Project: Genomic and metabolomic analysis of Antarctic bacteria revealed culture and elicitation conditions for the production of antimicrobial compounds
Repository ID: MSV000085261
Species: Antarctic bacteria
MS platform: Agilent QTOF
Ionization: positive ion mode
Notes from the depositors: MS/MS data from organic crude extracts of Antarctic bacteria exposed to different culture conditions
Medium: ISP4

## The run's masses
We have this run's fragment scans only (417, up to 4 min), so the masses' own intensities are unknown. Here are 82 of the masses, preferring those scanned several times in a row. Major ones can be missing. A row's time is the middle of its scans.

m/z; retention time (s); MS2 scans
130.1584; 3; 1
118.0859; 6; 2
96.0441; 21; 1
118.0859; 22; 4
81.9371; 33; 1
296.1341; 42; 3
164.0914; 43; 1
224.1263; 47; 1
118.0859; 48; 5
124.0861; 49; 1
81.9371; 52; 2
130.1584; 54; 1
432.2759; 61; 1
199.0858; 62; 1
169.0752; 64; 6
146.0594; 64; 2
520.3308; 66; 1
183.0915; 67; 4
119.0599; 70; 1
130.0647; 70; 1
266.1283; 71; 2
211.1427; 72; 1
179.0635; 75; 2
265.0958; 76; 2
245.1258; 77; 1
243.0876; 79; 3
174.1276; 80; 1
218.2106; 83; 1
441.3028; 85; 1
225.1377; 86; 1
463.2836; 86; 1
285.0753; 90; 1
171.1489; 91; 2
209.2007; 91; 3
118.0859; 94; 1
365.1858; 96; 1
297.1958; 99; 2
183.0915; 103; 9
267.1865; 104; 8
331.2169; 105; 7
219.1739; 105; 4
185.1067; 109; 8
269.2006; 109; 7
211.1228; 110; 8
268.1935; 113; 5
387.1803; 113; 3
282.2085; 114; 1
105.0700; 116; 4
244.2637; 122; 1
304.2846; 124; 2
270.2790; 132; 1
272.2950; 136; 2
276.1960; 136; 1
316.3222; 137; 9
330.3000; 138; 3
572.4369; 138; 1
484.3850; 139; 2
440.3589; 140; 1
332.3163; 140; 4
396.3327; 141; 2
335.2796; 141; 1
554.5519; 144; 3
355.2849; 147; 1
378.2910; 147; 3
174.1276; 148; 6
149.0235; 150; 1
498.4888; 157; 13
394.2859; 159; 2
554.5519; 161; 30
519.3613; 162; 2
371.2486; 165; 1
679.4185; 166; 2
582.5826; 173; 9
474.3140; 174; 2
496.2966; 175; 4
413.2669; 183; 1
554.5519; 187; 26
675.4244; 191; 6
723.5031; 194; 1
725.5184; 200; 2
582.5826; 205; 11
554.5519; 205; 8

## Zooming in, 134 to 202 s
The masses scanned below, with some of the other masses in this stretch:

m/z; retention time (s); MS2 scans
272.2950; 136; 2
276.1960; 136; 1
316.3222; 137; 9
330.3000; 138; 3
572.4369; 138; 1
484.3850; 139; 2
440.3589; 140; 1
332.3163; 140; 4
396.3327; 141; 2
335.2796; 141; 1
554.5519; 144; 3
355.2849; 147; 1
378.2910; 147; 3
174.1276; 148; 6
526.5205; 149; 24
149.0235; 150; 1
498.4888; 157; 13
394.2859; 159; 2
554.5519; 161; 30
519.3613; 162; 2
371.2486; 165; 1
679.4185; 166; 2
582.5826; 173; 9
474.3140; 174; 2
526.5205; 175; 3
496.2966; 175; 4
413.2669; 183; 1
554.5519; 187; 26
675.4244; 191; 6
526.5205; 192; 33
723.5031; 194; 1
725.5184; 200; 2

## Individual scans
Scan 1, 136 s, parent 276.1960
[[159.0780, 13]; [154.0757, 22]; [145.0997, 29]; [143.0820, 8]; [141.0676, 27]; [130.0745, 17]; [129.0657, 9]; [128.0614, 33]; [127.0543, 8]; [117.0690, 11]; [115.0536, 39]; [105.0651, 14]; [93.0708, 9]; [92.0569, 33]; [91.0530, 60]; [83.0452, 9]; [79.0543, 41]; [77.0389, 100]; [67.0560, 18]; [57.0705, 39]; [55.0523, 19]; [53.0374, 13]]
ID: Ion formula C17H26NO2+; adduct and structure open. (p = 1.00).
Peak assignments: 53.0374 C4H5+; 57.0705 C4H9+; 77.0389 C6H5+; 79.0543 C6H7+; 91.0530 C7H7+; 93.0708 C7H9+; 115.0536 C9H7+; 117.0690 C9H9+; 127.0543 C10H7+; 145.0997 C11H13+

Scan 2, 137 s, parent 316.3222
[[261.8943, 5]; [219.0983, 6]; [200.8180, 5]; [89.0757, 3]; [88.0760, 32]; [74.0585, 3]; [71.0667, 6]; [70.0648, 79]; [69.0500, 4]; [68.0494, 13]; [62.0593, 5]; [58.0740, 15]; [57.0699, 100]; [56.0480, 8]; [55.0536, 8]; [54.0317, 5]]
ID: Ion formula C19H42NO2+; adduct and structure open. (p = 1.00). Class: Fatty Acyls.
Peak assignments: 55.0536 C4H7+; 57.0699 C4H9+

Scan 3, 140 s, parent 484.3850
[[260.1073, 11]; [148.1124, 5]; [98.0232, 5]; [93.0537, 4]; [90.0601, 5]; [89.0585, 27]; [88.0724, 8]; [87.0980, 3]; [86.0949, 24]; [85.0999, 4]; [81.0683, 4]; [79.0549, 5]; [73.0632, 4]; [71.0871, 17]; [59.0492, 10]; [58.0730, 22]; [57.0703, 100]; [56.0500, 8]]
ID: Ion formula C24H54NO8+; adduct and structure open. (p = 0.92). Class: Organooxygen compounds.
Peak assignments: 57.0703 C4H9+; 59.0492 C3H7O+; 79.0549 C6H7+; 81.0683 C6H9+; 89.0585 C4H9O2+; 93.0537 C3H9O3+

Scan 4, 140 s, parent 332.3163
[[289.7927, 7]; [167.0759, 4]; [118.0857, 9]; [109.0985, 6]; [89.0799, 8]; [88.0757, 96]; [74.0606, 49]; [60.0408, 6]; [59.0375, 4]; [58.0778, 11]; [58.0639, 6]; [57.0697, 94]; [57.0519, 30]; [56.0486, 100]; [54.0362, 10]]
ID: Ion formula C19H42NO3+; adduct and structure open. (p = 0.96). Class: Organonitrogen compounds.
Peak assignments: 56.0486 C3H6N+; 57.0697 C4H9+; 58.0639 C3H8N+; 74.0606 C3H8NO+; 88.0757 C4H10NO+; 118.0857 C5H12NO2+
Structure candidates for C19H41NO3 [M+H]+, most likely first: CCCCCCCCCCCCCCC[N+]([O-])(CCO)CCO (in silico) 0.13; 2-[3-dodecoxypropyl(2-hydroxyethyl)amino]ethanol, CCCCCCCCCCCCOCCCN(CCO)CCO 0.04; CCCCCCCCCCCCCCOCN(CCO)CCO (in silico) 0.03; other 0.80

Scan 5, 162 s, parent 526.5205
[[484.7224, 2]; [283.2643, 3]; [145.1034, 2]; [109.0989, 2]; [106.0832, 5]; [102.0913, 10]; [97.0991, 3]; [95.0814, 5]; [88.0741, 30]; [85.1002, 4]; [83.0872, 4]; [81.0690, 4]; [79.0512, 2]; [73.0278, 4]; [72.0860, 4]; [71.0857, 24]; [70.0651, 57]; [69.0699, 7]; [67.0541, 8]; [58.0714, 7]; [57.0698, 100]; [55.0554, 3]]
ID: Ion formula C33H68NO3+; adduct and structure open. (p = 0.96).
Peak assignments: 57.0698 C4H9+; 67.0541 C5H7+; 69.0699 C5H9+; 71.0857 C5H11+

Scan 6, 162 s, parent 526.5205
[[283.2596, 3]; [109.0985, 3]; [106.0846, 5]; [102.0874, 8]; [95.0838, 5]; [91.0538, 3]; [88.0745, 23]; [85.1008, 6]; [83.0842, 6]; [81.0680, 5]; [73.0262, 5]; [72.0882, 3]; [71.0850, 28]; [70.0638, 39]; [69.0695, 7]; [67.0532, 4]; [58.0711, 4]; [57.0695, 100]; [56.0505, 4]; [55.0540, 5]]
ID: Ion formula C33H68NO3+; adduct and structure open. (p = 0.96).
Peak assignments: 55.0540 C4H7+; 57.0695 C4H9+; 69.0695 C5H9+; 71.0850 C5H11+; 81.0680 C6H9+; 83.0842 C6H11+; 85.1008 C6H13+; 95.0838 C7H11+

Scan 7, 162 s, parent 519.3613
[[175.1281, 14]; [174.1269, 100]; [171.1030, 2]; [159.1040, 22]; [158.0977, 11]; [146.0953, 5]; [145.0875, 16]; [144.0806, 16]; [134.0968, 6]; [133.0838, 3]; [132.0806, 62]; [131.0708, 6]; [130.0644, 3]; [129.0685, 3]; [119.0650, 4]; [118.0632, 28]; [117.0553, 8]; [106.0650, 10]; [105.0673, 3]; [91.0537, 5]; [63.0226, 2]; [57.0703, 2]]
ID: Formula only (level 4): C28H44F2N6O, [M+H]+.
Peak assignments: 118.0632 C8H8N+; 131.0708 C4H8FN4+; 145.0875 C5H10FN4+; 146.0953 C10H12N+; 158.0977 C8H13FNO+; 159.1040 C6H12FN4+

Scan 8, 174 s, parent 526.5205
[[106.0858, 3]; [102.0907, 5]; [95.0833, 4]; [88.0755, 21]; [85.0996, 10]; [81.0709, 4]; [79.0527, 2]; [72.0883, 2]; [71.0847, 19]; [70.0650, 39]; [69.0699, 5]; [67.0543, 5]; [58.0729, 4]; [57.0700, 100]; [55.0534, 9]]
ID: Ion formula C33H68NO3+; adduct and structure open. (p = 0.96).
Peak assignments: 55.0534 C4H7+; 57.0700 C4H9+; 67.0543 C5H7+; 69.0699 C5H9+; 71.0847 C5H11+; 85.0996 C6H13+

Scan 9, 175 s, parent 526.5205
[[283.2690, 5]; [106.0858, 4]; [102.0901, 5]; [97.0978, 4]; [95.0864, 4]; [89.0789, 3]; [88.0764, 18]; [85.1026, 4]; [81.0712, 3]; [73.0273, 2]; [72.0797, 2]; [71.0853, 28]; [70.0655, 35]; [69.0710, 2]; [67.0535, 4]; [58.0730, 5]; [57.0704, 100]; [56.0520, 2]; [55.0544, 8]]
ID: Ion formula C33H68NO3+; adduct and structure open. (p = 0.96).
Peak assignments: 55.0544 C4H7+; 57.0704 C4H9+; 71.0853 C5H11+; 95.0864 C7H11+

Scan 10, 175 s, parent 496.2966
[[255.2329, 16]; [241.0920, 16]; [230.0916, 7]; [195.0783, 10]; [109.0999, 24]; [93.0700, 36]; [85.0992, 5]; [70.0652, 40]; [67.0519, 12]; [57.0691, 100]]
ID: Best ion formula, uncertain: C28H44NNaO3P+. Another ion of the same compound would help confirm this. (p = 0.77).
Peak assignments: 57.0691 C4H9+; 70.0652 C4H8N+; 93.0700 C7H9+

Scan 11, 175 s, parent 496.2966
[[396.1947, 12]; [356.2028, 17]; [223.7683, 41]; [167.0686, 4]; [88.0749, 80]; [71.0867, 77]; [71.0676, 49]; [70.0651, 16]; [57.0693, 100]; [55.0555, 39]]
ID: Best ion formula, uncertain: C28H44NNaO3P+. Another ion of the same compound would help confirm this. (p = 0.77).
Peak assignments: 55.0555 C4H7+; 57.0693 C4H9+; 70.0651 C4H8N+; 71.0867 C5H11+

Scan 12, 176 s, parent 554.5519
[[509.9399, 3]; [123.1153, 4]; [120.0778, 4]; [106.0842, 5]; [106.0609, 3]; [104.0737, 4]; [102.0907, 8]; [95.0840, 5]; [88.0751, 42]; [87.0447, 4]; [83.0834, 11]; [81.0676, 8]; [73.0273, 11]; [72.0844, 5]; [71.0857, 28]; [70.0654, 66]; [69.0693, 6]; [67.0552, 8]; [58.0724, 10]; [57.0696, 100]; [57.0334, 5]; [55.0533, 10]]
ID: Best ion formula, uncertain: C35H72NO3+. (p = 0.88).
Peak assignments: 55.0533 C4H7+; 57.0334 C3H5O+; 57.0696 C4H9+; 67.0552 C5H7+; 69.0693 C5H9+; 71.0857 C5H11+; 73.0273 C3H5O2+; 95.0840 C7H11+; 123.1153 C9H15+

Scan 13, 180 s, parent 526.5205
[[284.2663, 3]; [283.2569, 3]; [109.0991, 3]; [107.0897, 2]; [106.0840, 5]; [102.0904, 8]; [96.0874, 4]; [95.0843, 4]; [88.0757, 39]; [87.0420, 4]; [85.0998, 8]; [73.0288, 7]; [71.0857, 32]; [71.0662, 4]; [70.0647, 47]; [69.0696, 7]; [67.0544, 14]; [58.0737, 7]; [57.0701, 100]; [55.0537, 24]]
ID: Ion formula C33H68NO3+; adduct and structure open. (p = 0.96).
Peak assignments: 55.0537 C4H7+; 57.0701 C4H9+; 67.0544 C5H7+; 69.0696 C5H9+; 71.0857 C5H11+; 73.0288 C3H5O2+; 85.0998 C6H13+

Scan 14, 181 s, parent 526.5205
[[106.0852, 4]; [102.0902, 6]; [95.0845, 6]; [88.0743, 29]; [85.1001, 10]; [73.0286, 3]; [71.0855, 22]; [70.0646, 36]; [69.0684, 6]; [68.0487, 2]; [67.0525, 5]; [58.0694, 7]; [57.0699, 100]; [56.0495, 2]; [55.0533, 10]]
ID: Ion formula C33H68NO3+; adduct and structure open. (p = 0.96).
Peak assignments: 55.0533 C4H7+; 57.0699 C4H9+; 67.0525 C5H7+; 69.0684 C5H9+; 71.0855 C5H11+; 85.1001 C6H13+; 95.0845 C7H11+

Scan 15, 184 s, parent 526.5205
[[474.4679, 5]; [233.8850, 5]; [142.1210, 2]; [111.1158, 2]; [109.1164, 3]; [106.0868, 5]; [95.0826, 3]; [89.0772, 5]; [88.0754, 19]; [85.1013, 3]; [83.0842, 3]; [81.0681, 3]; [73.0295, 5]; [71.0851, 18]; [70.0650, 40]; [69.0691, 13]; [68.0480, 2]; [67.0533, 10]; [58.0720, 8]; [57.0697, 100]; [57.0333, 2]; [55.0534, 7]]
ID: Ion formula C33H68NO3+; adduct and structure open. (p = 0.96).
Peak assignments: 55.0534 C4H7+; 57.0697 C4H9+; 67.0533 C5H7+; 69.0691 C5H9+; 71.0851 C5H11+; 73.0295 C3H5O2+; 474.4679 C32H60NO+

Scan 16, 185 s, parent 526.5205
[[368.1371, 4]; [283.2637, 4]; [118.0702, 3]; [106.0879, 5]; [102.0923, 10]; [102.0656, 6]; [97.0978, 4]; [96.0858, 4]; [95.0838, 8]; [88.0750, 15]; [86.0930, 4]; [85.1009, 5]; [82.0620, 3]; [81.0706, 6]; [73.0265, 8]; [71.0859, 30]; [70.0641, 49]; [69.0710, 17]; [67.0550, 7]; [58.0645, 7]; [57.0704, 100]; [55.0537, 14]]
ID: Ion formula C33H68NO3+; adduct and structure open. (p = 0.96).
Peak assignments: 55.0537 C4H7+; 57.0704 C4H9+; 67.0550 C5H7+; 69.0710 C5H9+; 71.0859 C5H11+; 73.0265 C3H5O2+; 81.0706 C6H9+; 85.1009 C6H13+; 95.0838 C7H11+

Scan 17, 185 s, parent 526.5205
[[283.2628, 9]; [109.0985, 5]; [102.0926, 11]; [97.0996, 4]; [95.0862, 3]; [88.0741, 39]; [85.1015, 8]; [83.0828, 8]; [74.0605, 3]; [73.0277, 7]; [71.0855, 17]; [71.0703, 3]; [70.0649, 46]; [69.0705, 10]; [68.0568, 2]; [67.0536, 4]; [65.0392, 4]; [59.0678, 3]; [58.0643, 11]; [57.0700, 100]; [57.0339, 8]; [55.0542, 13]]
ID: Ion formula C33H68NO3+; adduct and structure open. (p = 0.96).
Peak assignments: 55.0542 C4H7+; 57.0339 C3H5O+; 57.0700 C4H9+; 67.0536 C5H7+; 69.0705 C5H9+; 71.0855 C5H11+; 73.0277 C3H5O2+; 85.1015 C6H13+; 283.2628 C18H35O2+

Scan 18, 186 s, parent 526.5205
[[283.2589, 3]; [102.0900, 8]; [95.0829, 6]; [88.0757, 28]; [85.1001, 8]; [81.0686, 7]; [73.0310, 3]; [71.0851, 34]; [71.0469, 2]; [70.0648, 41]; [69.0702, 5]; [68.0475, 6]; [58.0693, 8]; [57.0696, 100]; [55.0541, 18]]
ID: Ion formula C33H68NO3+; adduct and structure open. (p = 0.96).
Peak assignments: 55.0541 C4H7+; 57.0696 C4H9+; 69.0702 C5H9+; 71.0851 C5H11+; 81.0686 C6H9+; 85.1001 C6H13+

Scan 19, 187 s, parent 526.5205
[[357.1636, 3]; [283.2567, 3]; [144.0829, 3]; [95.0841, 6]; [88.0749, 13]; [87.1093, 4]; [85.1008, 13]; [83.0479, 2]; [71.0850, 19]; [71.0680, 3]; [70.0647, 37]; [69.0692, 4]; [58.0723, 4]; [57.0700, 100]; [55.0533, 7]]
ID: Ion formula C33H68NO3+; adduct and structure open. (p = 0.96).
Peak assignments: 55.0533 C4H7+; 57.0700 C4H9+; 69.0692 C5H9+; 71.0850 C5H11+; 85.1008 C6H13+; 95.0841 C7H11+

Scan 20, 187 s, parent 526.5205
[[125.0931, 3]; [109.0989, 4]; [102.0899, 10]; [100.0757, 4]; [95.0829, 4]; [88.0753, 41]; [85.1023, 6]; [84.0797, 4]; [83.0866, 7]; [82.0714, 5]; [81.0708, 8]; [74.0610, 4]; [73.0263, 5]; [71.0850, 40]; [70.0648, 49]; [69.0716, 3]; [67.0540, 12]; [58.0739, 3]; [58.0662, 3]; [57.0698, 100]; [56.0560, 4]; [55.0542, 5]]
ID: Ion formula C33H68NO3+; adduct and structure open. (p = 0.96).
Peak assignments: 55.0542 C4H7+; 57.0698 C4H9+; 67.0540 C5H7+; 71.0850 C5H11+; 81.0708 C6H9+; 83.0866 C6H11+; 85.1023 C6H13+

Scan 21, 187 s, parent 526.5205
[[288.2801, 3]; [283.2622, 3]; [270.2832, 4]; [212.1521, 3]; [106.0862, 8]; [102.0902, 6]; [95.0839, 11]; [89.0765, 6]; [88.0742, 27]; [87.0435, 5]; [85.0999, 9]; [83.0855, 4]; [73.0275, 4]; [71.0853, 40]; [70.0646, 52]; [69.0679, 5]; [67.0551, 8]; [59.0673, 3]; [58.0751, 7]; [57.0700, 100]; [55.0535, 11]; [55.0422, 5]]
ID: Ion formula C33H68NO3+; adduct and structure open. (p = 0.96).
Peak assignments: 55.0535 C4H7+; 57.0700 C4H9+; 67.0551 C5H7+; 71.0853 C5H11+; 73.0275 C3H5O2+; 83.0855 C6H11+; 85.0999 C6H13+; 87.0435 C4H7O2+; 95.0839 C7H11+

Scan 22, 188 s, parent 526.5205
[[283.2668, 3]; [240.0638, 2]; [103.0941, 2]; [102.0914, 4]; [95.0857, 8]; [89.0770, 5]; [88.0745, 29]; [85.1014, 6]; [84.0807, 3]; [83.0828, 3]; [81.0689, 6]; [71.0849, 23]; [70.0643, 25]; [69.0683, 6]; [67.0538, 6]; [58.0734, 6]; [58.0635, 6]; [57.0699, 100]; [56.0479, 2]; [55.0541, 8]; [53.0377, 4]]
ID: Ion formula C33H68NO3+; adduct and structure open. (p = 0.96).
Peak assignments: 55.0541 C4H7+; 57.0699 C4H9+; 67.0538 C5H7+; 69.0683 C5H9+; 71.0849 C5H11+; 81.0689 C6H9+; 85.1014 C6H13+; 95.0857 C7H11+

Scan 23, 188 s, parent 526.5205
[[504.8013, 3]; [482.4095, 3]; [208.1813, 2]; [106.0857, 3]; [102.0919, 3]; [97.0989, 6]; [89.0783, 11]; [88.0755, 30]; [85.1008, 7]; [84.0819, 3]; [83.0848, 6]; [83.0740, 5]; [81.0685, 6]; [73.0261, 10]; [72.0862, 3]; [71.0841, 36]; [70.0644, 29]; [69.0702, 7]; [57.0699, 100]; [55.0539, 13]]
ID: Ion formula C33H68NO3+; adduct and structure open. (p = 0.96).
Peak assignments: 55.0539 C4H7+; 57.0699 C4H9+; 69.0702 C5H9+; 71.0841 C5H11+; 81.0685 C6H9+; 83.0848 C6H11+; 85.1008 C6H13+

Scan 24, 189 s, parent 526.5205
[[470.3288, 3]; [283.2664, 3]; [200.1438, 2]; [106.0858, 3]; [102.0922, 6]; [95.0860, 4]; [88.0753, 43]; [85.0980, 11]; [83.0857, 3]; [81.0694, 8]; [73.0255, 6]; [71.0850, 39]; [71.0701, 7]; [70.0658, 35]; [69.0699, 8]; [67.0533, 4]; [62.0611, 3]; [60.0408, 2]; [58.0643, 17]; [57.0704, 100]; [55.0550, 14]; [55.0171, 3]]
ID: Ion formula C33H68NO3+; adduct and structure open. (p = 0.96).
Peak assignments: 55.0550 C4H7+; 57.0704 C4H9+; 67.0533 C5H7+; 69.0699 C5H9+; 71.0850 C5H11+; 81.0694 C6H9+

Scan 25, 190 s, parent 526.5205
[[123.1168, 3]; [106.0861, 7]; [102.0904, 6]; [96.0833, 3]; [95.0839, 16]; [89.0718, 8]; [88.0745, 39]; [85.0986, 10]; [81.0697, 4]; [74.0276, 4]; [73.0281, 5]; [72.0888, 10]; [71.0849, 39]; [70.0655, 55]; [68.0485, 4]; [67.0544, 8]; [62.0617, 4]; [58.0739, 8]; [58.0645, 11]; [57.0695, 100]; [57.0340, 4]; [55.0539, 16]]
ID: Ion formula C33H68NO3+; adduct and structure open. (p = 0.96).
Peak assignments: 55.0539 C4H7+; 57.0340 C3H5O+; 57.0695 C4H9+; 67.0544 C5H7+; 71.0849 C5H11+; 73.0281 C3H5O2+; 81.0697 C6H9+; 95.0839 C7H11+

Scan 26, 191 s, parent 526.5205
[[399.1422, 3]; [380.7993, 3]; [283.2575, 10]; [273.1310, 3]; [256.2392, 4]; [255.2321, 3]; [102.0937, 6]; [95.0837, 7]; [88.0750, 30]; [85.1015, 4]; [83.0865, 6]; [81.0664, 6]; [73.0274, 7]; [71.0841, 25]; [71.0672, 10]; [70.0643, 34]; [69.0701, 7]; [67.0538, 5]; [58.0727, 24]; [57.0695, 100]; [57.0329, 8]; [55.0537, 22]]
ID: Ion formula C33H68NO3+; adduct and structure open. (p = 0.96).
Peak assignments: 55.0537 C4H7+; 57.0329 C3H5O+; 57.0695 C4H9+; 67.0538 C5H7+; 69.0701 C5H9+; 71.0841 C5H11+; 73.0274 C3H5O2+; 83.0865 C6H11+; 85.1015 C6H13+; 95.0837 C7H11+

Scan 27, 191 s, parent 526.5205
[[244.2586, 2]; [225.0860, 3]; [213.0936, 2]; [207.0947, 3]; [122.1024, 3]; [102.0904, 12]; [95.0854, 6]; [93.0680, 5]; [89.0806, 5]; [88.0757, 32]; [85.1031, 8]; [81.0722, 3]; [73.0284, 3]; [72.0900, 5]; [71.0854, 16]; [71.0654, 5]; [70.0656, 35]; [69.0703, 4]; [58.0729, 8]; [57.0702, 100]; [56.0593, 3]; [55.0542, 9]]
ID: Ion formula C33H68NO3+; adduct and structure open. (p = 0.96).
Peak assignments: 55.0542 C4H7+; 57.0702 C4H9+; 71.0854 C5H11+; 93.0680 C7H9+; 95.0854 C7H11+

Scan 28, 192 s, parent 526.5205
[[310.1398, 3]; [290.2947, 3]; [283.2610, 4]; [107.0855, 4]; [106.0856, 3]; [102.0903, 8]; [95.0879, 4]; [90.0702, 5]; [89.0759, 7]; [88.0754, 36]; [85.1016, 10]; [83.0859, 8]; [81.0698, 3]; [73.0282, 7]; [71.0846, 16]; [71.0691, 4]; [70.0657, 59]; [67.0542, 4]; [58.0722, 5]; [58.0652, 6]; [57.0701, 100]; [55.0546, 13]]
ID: Ion formula C33H68NO3+; adduct and structure open. (p = 0.96).
Peak assignments: 55.0546 C4H7+; 57.0701 C4H9+; 67.0542 C5H7+; 71.0846 C5H11+; 73.0282 C3H5O2+; 83.0859 C6H11+; 85.1016 C6H13+

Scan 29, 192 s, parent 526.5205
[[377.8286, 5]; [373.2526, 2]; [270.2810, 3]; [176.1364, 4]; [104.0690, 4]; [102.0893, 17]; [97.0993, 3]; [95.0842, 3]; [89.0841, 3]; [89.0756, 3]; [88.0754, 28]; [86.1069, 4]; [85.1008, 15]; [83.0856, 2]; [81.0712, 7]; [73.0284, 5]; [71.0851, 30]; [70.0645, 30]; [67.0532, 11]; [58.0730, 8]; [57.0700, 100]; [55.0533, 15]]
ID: Ion formula C33H68NO3+; adduct and structure open. (p = 0.96).
Peak assignments: 55.0533 C4H7+; 57.0700 C4H9+; 67.0532 C5H7+; 71.0851 C5H11+; 73.0284 C3H5O2+; 81.0712 C6H9+; 85.1008 C6H13+

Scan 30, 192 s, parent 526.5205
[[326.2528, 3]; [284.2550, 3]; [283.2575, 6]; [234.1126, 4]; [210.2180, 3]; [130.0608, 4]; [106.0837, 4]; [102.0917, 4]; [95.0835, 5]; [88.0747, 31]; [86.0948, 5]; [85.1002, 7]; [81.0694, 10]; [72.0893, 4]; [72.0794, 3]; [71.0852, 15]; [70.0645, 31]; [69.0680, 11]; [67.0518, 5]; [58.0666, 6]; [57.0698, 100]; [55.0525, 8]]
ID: Ion formula C33H68NO3+; adduct and structure open. (p = 0.96).
Peak assignments: 55.0525 C4H7+; 57.0698 C4H9+; 69.0680 C5H9+; 71.0852 C5H11+; 81.0694 C6H9+; 85.1002 C6H13+

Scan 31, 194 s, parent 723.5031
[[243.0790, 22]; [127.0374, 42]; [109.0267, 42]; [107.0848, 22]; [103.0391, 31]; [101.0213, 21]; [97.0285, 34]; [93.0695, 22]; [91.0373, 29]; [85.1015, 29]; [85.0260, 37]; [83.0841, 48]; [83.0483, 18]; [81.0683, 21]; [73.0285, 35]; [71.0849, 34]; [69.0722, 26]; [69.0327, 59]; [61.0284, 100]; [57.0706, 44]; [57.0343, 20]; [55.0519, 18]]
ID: Small ions: 91.0373 C3H7O3+, 85.1015 C6H13+, 83.0841 C6H11+, 73.0285 C3H5O2+, 71.0849 C5H11+, 61.0284 C2H5O2+, 57.0706 C4H9+, 57.0343 C3H5O+.

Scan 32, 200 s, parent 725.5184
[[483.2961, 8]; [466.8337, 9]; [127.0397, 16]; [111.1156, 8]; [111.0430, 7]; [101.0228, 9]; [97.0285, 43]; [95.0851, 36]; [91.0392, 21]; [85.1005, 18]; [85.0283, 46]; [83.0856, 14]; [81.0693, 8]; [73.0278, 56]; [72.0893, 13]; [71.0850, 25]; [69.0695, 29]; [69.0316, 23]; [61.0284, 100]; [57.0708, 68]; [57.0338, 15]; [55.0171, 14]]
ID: Small ions: 111.1156 C8H15+, 85.1005 C6H13+, 85.0283 C4H5O2+, 83.0856 C6H11+, 73.0278 C3H5O2+, 71.0850 C5H11+, 69.0695 C5H9+, 61.0284 C2H5O2+, 57.0708 C4H9+, 57.0338 C3H5O+, 55.0171 C3H3O+. Ranked ion formulas (unconfirmed): C41H73O10+ 0.17.

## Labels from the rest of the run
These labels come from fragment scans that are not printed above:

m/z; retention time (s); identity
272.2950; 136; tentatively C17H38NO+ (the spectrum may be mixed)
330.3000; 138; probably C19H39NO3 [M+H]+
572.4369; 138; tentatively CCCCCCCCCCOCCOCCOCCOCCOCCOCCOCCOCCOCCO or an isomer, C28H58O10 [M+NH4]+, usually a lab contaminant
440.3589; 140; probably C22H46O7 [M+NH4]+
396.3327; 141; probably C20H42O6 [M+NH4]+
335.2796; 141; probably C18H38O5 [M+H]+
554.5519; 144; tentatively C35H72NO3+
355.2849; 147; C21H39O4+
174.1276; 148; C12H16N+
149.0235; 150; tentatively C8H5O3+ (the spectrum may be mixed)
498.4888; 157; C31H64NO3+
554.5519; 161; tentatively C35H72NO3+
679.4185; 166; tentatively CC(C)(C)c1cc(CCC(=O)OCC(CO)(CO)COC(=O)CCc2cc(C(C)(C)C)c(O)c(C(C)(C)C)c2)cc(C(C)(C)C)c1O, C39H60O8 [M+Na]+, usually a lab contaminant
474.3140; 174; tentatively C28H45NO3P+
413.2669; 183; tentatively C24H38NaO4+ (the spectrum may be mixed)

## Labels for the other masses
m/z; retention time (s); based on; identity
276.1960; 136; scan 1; C17H26NO2+
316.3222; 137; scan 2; C19H42NO2+
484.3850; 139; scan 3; C24H54NO8+
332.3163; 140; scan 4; C19H42NO3+
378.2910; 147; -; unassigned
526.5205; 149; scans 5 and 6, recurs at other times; C33H68NO3+ (perhaps background, or a peak's tail)
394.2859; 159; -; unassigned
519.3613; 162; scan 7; probably C28H44F2N6O [M+H]+
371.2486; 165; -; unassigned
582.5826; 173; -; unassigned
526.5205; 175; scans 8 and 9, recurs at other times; C33H68NO3+ (perhaps background, or a peak's tail)
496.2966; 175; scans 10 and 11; tentatively C28H44NNaO3P+
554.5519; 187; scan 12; tentatively C35H72NO3+
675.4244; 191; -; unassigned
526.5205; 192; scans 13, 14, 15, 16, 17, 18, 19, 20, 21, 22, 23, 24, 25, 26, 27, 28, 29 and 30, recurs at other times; C33H68NO3+ (perhaps background, or a peak's tail)
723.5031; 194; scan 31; unassigned
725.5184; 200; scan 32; unassigned